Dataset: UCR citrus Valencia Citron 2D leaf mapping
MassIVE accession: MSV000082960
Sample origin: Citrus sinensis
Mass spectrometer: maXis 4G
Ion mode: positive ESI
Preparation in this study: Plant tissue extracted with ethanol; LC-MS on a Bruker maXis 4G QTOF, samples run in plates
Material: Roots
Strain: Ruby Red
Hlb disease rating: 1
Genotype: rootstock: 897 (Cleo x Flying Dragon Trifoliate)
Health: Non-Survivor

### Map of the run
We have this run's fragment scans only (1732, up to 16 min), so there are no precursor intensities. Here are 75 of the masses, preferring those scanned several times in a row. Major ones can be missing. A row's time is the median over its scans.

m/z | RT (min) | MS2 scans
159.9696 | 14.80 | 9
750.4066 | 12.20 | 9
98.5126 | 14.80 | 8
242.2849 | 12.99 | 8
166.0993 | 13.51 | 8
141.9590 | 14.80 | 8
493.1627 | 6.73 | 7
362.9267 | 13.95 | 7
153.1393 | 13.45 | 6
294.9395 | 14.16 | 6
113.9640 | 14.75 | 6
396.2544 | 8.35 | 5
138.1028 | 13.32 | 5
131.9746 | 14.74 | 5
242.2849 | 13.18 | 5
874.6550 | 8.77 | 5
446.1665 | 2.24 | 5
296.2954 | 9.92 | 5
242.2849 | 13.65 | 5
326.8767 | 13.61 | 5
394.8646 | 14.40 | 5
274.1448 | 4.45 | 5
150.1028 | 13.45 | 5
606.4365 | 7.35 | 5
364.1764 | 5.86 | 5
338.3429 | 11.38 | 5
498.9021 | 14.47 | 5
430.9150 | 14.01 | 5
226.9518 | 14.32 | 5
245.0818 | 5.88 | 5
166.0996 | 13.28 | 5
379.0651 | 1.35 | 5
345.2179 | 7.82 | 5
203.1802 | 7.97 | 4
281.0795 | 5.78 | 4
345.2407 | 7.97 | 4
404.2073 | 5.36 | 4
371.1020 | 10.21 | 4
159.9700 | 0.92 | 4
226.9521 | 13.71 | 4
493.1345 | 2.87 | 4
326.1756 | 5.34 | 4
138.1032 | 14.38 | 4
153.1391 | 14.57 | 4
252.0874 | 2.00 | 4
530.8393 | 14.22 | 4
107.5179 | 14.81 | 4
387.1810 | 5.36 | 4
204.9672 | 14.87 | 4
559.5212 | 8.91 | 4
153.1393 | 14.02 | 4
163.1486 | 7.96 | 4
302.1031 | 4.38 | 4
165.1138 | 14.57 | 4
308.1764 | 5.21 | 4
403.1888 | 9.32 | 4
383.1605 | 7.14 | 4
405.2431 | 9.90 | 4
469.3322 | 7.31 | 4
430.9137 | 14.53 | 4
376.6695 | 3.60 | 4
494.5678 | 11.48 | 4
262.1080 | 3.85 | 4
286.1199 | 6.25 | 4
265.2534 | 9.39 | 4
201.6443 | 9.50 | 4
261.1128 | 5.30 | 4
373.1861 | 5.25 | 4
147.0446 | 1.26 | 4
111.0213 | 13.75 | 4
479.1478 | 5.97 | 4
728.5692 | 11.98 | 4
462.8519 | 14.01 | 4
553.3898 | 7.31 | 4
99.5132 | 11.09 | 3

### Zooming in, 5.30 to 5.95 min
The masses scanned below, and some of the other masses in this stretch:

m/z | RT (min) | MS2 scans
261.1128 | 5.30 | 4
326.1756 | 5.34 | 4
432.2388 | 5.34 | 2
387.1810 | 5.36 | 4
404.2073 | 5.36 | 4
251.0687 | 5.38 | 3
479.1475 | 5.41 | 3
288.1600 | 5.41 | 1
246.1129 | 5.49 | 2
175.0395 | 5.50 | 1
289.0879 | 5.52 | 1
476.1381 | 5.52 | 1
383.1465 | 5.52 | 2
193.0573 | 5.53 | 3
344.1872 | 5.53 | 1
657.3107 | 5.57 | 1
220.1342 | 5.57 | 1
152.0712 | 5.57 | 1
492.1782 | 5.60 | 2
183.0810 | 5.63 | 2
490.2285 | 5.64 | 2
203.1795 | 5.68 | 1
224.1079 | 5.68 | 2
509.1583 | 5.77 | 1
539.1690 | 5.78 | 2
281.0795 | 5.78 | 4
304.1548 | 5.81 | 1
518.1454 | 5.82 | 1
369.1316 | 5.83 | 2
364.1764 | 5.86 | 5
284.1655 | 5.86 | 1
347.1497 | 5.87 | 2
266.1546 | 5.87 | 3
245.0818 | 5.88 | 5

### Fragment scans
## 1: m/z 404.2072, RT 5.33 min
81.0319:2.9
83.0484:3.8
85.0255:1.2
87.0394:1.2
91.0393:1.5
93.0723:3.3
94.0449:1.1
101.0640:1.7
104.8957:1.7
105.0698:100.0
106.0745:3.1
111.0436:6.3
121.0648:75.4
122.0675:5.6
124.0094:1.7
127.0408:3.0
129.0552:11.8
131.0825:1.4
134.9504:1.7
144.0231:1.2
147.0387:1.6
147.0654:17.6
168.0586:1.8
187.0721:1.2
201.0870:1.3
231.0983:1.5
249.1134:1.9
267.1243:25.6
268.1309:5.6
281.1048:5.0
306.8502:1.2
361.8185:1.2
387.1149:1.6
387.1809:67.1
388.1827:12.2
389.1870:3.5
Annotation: C22H30NO6+; most likely C22H26O6 as [M+NH4]+. No structure assigned. Confidence 0.97.
Peaks: 387.1809 C22H27O6+ (NH3 lost) | 267.1243 C14H19O5+ (C8H11NO lost) | 147.0654 C6H11O4+ | 129.0552 C6H9O3+ | 121.0648 C8H9O+ | 111.0436 C6H7O2+ | 105.0698 C8H9+
Structure candidates for C22H26O6 [M+NH4]+, most likely first: Cc1ccc(C2OC3COC(c4ccc(C)cc4)OC3C(C(O)CO)O2)cc1 (47%) | Cc1cccc(C2OC3COC(c4cccc(C)c4)OC3C(C(O)CO)O2)c1 (6%) | Cc1ccccc1C1OC2COC(c3ccccc3C)OC2C(C(O)CO)O1 (5%) | Cc1ccc(C2OCC(C3OC(c4ccc(C)cc4)OC3C(O)CO)O2)cc1 (4%) | something else (38%)

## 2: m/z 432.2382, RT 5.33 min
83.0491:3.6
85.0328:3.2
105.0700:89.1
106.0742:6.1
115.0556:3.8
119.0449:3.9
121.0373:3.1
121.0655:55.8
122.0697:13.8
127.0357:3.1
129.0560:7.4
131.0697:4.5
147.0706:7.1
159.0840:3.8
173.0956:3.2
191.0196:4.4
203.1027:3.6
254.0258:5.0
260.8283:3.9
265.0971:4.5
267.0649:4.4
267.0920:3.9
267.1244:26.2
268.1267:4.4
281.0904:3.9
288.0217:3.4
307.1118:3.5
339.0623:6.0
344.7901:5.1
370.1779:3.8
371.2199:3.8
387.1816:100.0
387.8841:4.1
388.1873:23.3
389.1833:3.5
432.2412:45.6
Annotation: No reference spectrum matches. No confident formula. Precursor loses C2H7N to 387.1816. Small ions: 105.0700 C8H9+.

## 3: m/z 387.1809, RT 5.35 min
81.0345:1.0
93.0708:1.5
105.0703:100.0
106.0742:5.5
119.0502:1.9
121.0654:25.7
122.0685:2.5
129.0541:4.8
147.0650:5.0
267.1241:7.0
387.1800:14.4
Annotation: Appears at about the same time as scan 1, and together they fit one molecule, C22H26O6, as [M+NH4]+ there and [M+H]+ here. [M+H]+ of C22H26O6; best candidate, uncertain: Cc1ccc(C2OC3COC(c4ccc(C)cc4)OC3C(C(O)CO)O2)cc1. Confidence 0.51.
Peaks: 387.1800 C22H27O6+ (precursor) | 267.1241 C14H19O5+ (C8H8O lost) | 147.0650 C6H11O4+ | 129.0541 C6H9O3+ | 121.0654 C8H9O+ | 105.0703 C8H9+
Structure candidates for C22H26O6 [M+H]+, most likely first: Cc1ccc(C2OC3COC(c4ccc(C)cc4)OC3C(C(O)CO)O2)cc1 (51%) | Cc1ccc(C2OCC(C3OC(c4ccc(C)cc4)OC3C(O)CO)O2)cc1 (5%) | Cc1ccc(C2OCC(C(O)C(O)C3COC(c4ccc(C)cc4)O3)O2)cc1 (4%) | something else (40%)

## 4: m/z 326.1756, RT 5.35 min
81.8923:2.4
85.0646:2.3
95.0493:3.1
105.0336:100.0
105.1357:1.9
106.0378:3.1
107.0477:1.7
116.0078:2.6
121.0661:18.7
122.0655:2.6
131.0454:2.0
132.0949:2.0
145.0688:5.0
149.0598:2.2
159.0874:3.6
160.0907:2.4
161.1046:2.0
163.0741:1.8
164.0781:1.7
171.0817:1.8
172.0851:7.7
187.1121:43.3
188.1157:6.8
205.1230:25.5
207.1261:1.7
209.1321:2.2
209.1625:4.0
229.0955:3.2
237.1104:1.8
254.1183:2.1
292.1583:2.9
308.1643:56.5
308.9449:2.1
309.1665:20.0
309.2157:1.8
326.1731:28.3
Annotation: C20H24NO3+; most likely C20H23NO3 as [M+H]+. No structure assigned. Confidence 0.92.
Peaks: 326.1731 C20H24NO3+ (precursor) | 308.1643 C20H22NO2+ (H2O lost) | 205.1230 C13H17O2+ (C7H7NO lost) | 187.1121 C13H15O+ (C7H9NO2 lost) | 121.0661 C8H9O+ | 105.0336 C7H5O+

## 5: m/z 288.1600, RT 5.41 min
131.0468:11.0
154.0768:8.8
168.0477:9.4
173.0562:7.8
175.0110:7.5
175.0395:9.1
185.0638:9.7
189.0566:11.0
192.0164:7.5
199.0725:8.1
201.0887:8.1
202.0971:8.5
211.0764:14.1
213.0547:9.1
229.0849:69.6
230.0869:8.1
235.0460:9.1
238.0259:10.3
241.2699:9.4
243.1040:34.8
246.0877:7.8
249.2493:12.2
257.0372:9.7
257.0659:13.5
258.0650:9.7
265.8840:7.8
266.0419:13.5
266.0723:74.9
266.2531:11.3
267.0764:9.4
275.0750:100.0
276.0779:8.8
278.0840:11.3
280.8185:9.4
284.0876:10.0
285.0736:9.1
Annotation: Tentative composition C17H22NO3+. Much of the strong signal is not assigned to this ion.

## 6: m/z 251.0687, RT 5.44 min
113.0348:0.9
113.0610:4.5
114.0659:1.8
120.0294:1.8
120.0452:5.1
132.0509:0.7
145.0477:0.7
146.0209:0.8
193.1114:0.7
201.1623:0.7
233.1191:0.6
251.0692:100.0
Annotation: Tentative composition C14H12NaO3+. Another ion of the same compound would help confirm this.

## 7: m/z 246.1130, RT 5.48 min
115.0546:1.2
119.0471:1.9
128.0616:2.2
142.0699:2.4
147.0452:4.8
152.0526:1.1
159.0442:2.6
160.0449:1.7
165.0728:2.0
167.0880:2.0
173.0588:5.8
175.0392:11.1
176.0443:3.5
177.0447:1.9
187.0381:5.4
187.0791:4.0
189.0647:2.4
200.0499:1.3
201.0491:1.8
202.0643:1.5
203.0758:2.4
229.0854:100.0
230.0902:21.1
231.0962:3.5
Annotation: The ion is C14H16NO3+. Confidence 1.00.
Peaks: 229.0854 C14H13O3+ (NH3 lost) | 187.0381 C11H7O3+ (C3H9N lost) | 175.0392 C10H7O3+ (C4H9N lost) | 173.0588 C11H9O2+ (C3H7NO lost) | 147.0452 C9H7O2+ (C5H9NO lost)
Structure candidates, most likely first: Seselin, CC1(C)C=Cc2c(ccc3ccc(=O)oc23)O1 as [M+NH4]+ (9%) | 3-amino-2,2-dimethyl-3,4-dihydropyrano[3,2-g]chromen-8-one, CC1(C)Oc2cc3oc(=O)ccc3cc2CC1N as [M+H]+ (8%) | 2,2-dimethylpyrano[3,2-h]chromen-9-one, CC1(C)C=Cc2ccc3ccc(=O)oc3c2O1 as [M+NH4]+ (4%) | angenomalin, C=C(C)C1Cc2c(ccc3ccc(=O)oc23)O1 as [M+NH4]+ (3%) | something else (76%)

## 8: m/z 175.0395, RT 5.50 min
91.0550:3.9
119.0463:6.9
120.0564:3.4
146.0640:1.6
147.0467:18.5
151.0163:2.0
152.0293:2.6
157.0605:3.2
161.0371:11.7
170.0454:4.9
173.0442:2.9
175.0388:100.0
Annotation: The ion is C10H7O3+. A better scan would help confirm this.

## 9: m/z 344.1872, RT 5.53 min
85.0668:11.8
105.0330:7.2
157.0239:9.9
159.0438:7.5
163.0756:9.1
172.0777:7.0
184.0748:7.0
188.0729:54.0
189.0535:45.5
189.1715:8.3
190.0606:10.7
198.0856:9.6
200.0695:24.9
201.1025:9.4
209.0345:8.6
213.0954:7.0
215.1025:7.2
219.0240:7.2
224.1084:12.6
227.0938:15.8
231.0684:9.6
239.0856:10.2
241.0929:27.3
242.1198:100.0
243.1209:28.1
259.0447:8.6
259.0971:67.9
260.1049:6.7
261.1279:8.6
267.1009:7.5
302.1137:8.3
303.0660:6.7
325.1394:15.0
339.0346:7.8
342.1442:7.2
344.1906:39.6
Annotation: Tentative composition C20H26NO4+.

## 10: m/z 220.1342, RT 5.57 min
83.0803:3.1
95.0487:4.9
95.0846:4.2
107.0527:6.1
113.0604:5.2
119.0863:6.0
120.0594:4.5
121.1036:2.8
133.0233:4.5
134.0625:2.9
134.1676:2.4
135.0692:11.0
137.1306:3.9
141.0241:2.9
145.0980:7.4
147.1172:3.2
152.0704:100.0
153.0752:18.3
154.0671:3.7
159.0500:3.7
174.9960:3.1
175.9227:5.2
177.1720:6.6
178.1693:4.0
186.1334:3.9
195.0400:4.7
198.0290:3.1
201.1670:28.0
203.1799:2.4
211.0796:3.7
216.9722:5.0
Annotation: Tentative composition C13H18NO2+. A better scan would help confirm this. Confidence 0.82.
Peaks: 152.0704 C8H10NO2+ (C5H8 lost) | 119.0863 C9H11+ (C4H7NO2 lost) | 113.0604 C6H9O2+ (C7H9N lost) | 95.0846 C7H11+ (C6H7NO2 lost) | 95.0487 C6H7O+ (C7H11NO lost)

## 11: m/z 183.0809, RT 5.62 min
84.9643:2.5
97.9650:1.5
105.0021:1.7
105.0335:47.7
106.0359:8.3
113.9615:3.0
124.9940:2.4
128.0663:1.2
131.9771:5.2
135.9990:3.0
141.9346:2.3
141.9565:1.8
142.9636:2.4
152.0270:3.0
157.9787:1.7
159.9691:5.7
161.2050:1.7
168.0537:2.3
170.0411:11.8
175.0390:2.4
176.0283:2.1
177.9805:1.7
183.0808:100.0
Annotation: C13H11O+; most likely C13H10O as [M+H]+. No structure assigned. Confidence 0.82.
Peaks: 183.0808 C13H11O+ (precursor) | 105.0335 C7H5O+ (C6H6 lost)
Structure candidates for C13H10O [M+H]+, most likely first: Benzophenone, O=C(c1ccccc1)c1ccccc1 (43%) | Atractylodin, CC=CC#CC#CC=Cc1ccco1 (3%) | 2-cyclopenta-2,4-dien-1-ylidene-1-phenylethanone, O=C(C=C1C=CC=C1)c1ccccc1 (3%) | something else (51%)

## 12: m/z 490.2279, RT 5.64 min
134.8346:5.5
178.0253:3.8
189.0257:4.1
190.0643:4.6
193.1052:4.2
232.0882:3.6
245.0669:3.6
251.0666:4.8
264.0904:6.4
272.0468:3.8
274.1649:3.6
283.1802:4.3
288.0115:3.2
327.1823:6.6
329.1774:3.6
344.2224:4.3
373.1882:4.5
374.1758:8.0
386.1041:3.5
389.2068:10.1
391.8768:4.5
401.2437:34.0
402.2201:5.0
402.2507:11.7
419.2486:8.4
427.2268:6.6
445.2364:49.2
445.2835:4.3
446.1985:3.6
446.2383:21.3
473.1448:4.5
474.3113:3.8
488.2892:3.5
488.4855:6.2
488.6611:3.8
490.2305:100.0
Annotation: C28H34NaO6+; most likely C28H34O6 as [M+Na]+. No structure assigned. What was isolated is the M+1 isotope of that ion. Confidence 0.70.

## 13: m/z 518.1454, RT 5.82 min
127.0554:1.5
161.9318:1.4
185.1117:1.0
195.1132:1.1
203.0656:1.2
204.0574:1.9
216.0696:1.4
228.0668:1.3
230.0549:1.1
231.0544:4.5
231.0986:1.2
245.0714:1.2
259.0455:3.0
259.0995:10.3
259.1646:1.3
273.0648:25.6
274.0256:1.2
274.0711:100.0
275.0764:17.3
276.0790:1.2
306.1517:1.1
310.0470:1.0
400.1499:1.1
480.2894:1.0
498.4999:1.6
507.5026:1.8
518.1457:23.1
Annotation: The ion is C28H24NO9+. Confidence 0.98.
Peaks: 518.1457 C28H24NO9+ (precursor) | 274.0711 C14H12NO5+

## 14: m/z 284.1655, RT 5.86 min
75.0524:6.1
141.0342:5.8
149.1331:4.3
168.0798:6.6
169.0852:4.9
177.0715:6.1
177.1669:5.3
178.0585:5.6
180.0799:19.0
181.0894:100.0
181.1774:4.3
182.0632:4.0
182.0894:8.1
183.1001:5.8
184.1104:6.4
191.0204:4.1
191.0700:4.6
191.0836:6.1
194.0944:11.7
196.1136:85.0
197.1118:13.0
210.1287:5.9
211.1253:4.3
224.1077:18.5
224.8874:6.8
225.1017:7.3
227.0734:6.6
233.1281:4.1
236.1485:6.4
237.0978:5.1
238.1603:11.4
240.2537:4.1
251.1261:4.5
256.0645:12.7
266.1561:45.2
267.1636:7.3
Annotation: C18H22NO2+; most likely C18H21NO2 as [M+H]+. No structure assigned. Confidence 0.87.
Peaks: 266.1561 C18H20NO+ (H2O lost) | 238.1603 C17H20N+ (CH2O2 lost) | 224.1077 C15H14NO+ (C3H8O lost) | 210.1287 C15H16N+ (C3H6O2 lost) | 196.1136 C14H14N+ (C4H8O2 lost) | 194.0944 C14H12N+ (C4H10O2 lost) | 191.0836 C15H11+ | 184.1104 C13H14N+ (C5H8O2 lost) | 180.0799 C13H10N+ (C5H12O2 lost) | 168.0798 C12H10N+ (C6H12O2 lost) | 149.1331 C11H17+ (C7H5NO2 lost)

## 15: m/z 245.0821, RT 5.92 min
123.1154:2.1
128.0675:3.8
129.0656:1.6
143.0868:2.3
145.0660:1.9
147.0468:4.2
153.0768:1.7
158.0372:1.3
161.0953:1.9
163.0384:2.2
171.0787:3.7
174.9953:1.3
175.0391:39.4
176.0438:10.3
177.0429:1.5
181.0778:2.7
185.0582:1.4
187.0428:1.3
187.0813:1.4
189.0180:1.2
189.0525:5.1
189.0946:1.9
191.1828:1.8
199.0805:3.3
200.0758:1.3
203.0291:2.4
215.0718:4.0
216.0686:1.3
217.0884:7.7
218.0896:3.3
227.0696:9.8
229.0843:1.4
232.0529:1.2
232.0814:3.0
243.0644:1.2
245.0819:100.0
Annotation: Tentative composition C14H13O4+. A better scan would help confirm this. Confidence 0.89.
Peaks: 245.0819 C14H13O4+ (precursor) | 227.0696 C14H11O3+ (H2O lost) | 215.0718 C13H11O3+ (CH2O lost) | 175.0391 C10H7O3+ (C4H6O lost) | 171.0787 C12H11O+ (C2H2O3 lost) | 163.0384 C9H7O3+ (C5H6O lost) | 161.0953 C11H13O+ (C3O3 lost) | 145.0660 C10H9O+ (C4H4O3 lost) | 143.0868 C11H11+ (C3H2O4 lost)

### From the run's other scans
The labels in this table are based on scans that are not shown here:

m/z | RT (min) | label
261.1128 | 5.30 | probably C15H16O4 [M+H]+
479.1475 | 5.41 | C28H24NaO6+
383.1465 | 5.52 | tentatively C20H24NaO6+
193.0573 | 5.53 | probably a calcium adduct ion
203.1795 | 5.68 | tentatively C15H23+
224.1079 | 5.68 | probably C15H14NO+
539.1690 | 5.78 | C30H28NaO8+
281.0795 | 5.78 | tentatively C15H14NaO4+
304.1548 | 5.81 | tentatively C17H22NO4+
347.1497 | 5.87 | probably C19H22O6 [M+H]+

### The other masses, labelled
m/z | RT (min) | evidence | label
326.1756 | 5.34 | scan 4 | probably C20H23NO3 [M+H]+
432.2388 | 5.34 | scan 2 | not assigned
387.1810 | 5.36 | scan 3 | tentatively Cc1ccc(C2OC3COC(c4ccc(C)cc4)OC3C(C(O)CO)O2)cc1, C22H26O6 [M+H]+
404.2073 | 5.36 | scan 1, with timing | probably [M+NH4]+ of the molecule that gives 387.1810 (C22H26O6)
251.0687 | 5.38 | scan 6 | tentatively C14H12NaO3+
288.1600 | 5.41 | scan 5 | tentatively C17H22NO3+ (the spectrum may be mixed)
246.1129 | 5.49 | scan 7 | C14H16NO3+
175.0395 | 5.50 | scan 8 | probably C10H7O3+
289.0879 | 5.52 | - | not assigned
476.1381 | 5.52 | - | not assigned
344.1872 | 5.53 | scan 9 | tentatively C20H26NO4+
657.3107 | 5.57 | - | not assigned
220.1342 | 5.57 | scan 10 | tentatively C13H18NO2+
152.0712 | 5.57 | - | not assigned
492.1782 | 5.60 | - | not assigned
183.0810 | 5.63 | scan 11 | probably C13H10O [M+H]+
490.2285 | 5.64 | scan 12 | perhaps an isotope peak of C28H34NaO6+
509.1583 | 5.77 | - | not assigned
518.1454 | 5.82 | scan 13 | C28H24NO9+
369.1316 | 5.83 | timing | probably [M+Na]+ of the molecule that gives 347.1497 (C19H22O6)
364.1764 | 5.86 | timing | probably [M+NH4]+ of the molecule that gives 347.1497 (C19H22O6)
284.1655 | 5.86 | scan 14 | probably C18H21NO2 [M+H]+
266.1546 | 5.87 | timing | probably [M+H-H2O]+ of the molecule that gives 284.1655 (C18H21NO2)
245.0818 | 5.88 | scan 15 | tentatively C14H13O4+

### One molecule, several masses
- At 5.36 min, 2 masses probably come from one molecule, tentatively Cc1ccc(C2OC3COC(c4ccc(C)cc4)OC3C(C(O)CO)O2)cc1 (C22H26O6): 387.1810 [M+H]+ and 404.2073 [M+NH4]+.
- At 5.86 min, 2 masses probably come from one molecule, C18H21NO2: 284.1655 [M+H]+ and 266.1546 [M+H-H2O]+.
- At 5.87 min, 3 masses probably come from one molecule, C19H22O6: 347.1497 [M+H]+, 369.1316 [M+Na]+ and 364.1764 [M+NH4]+.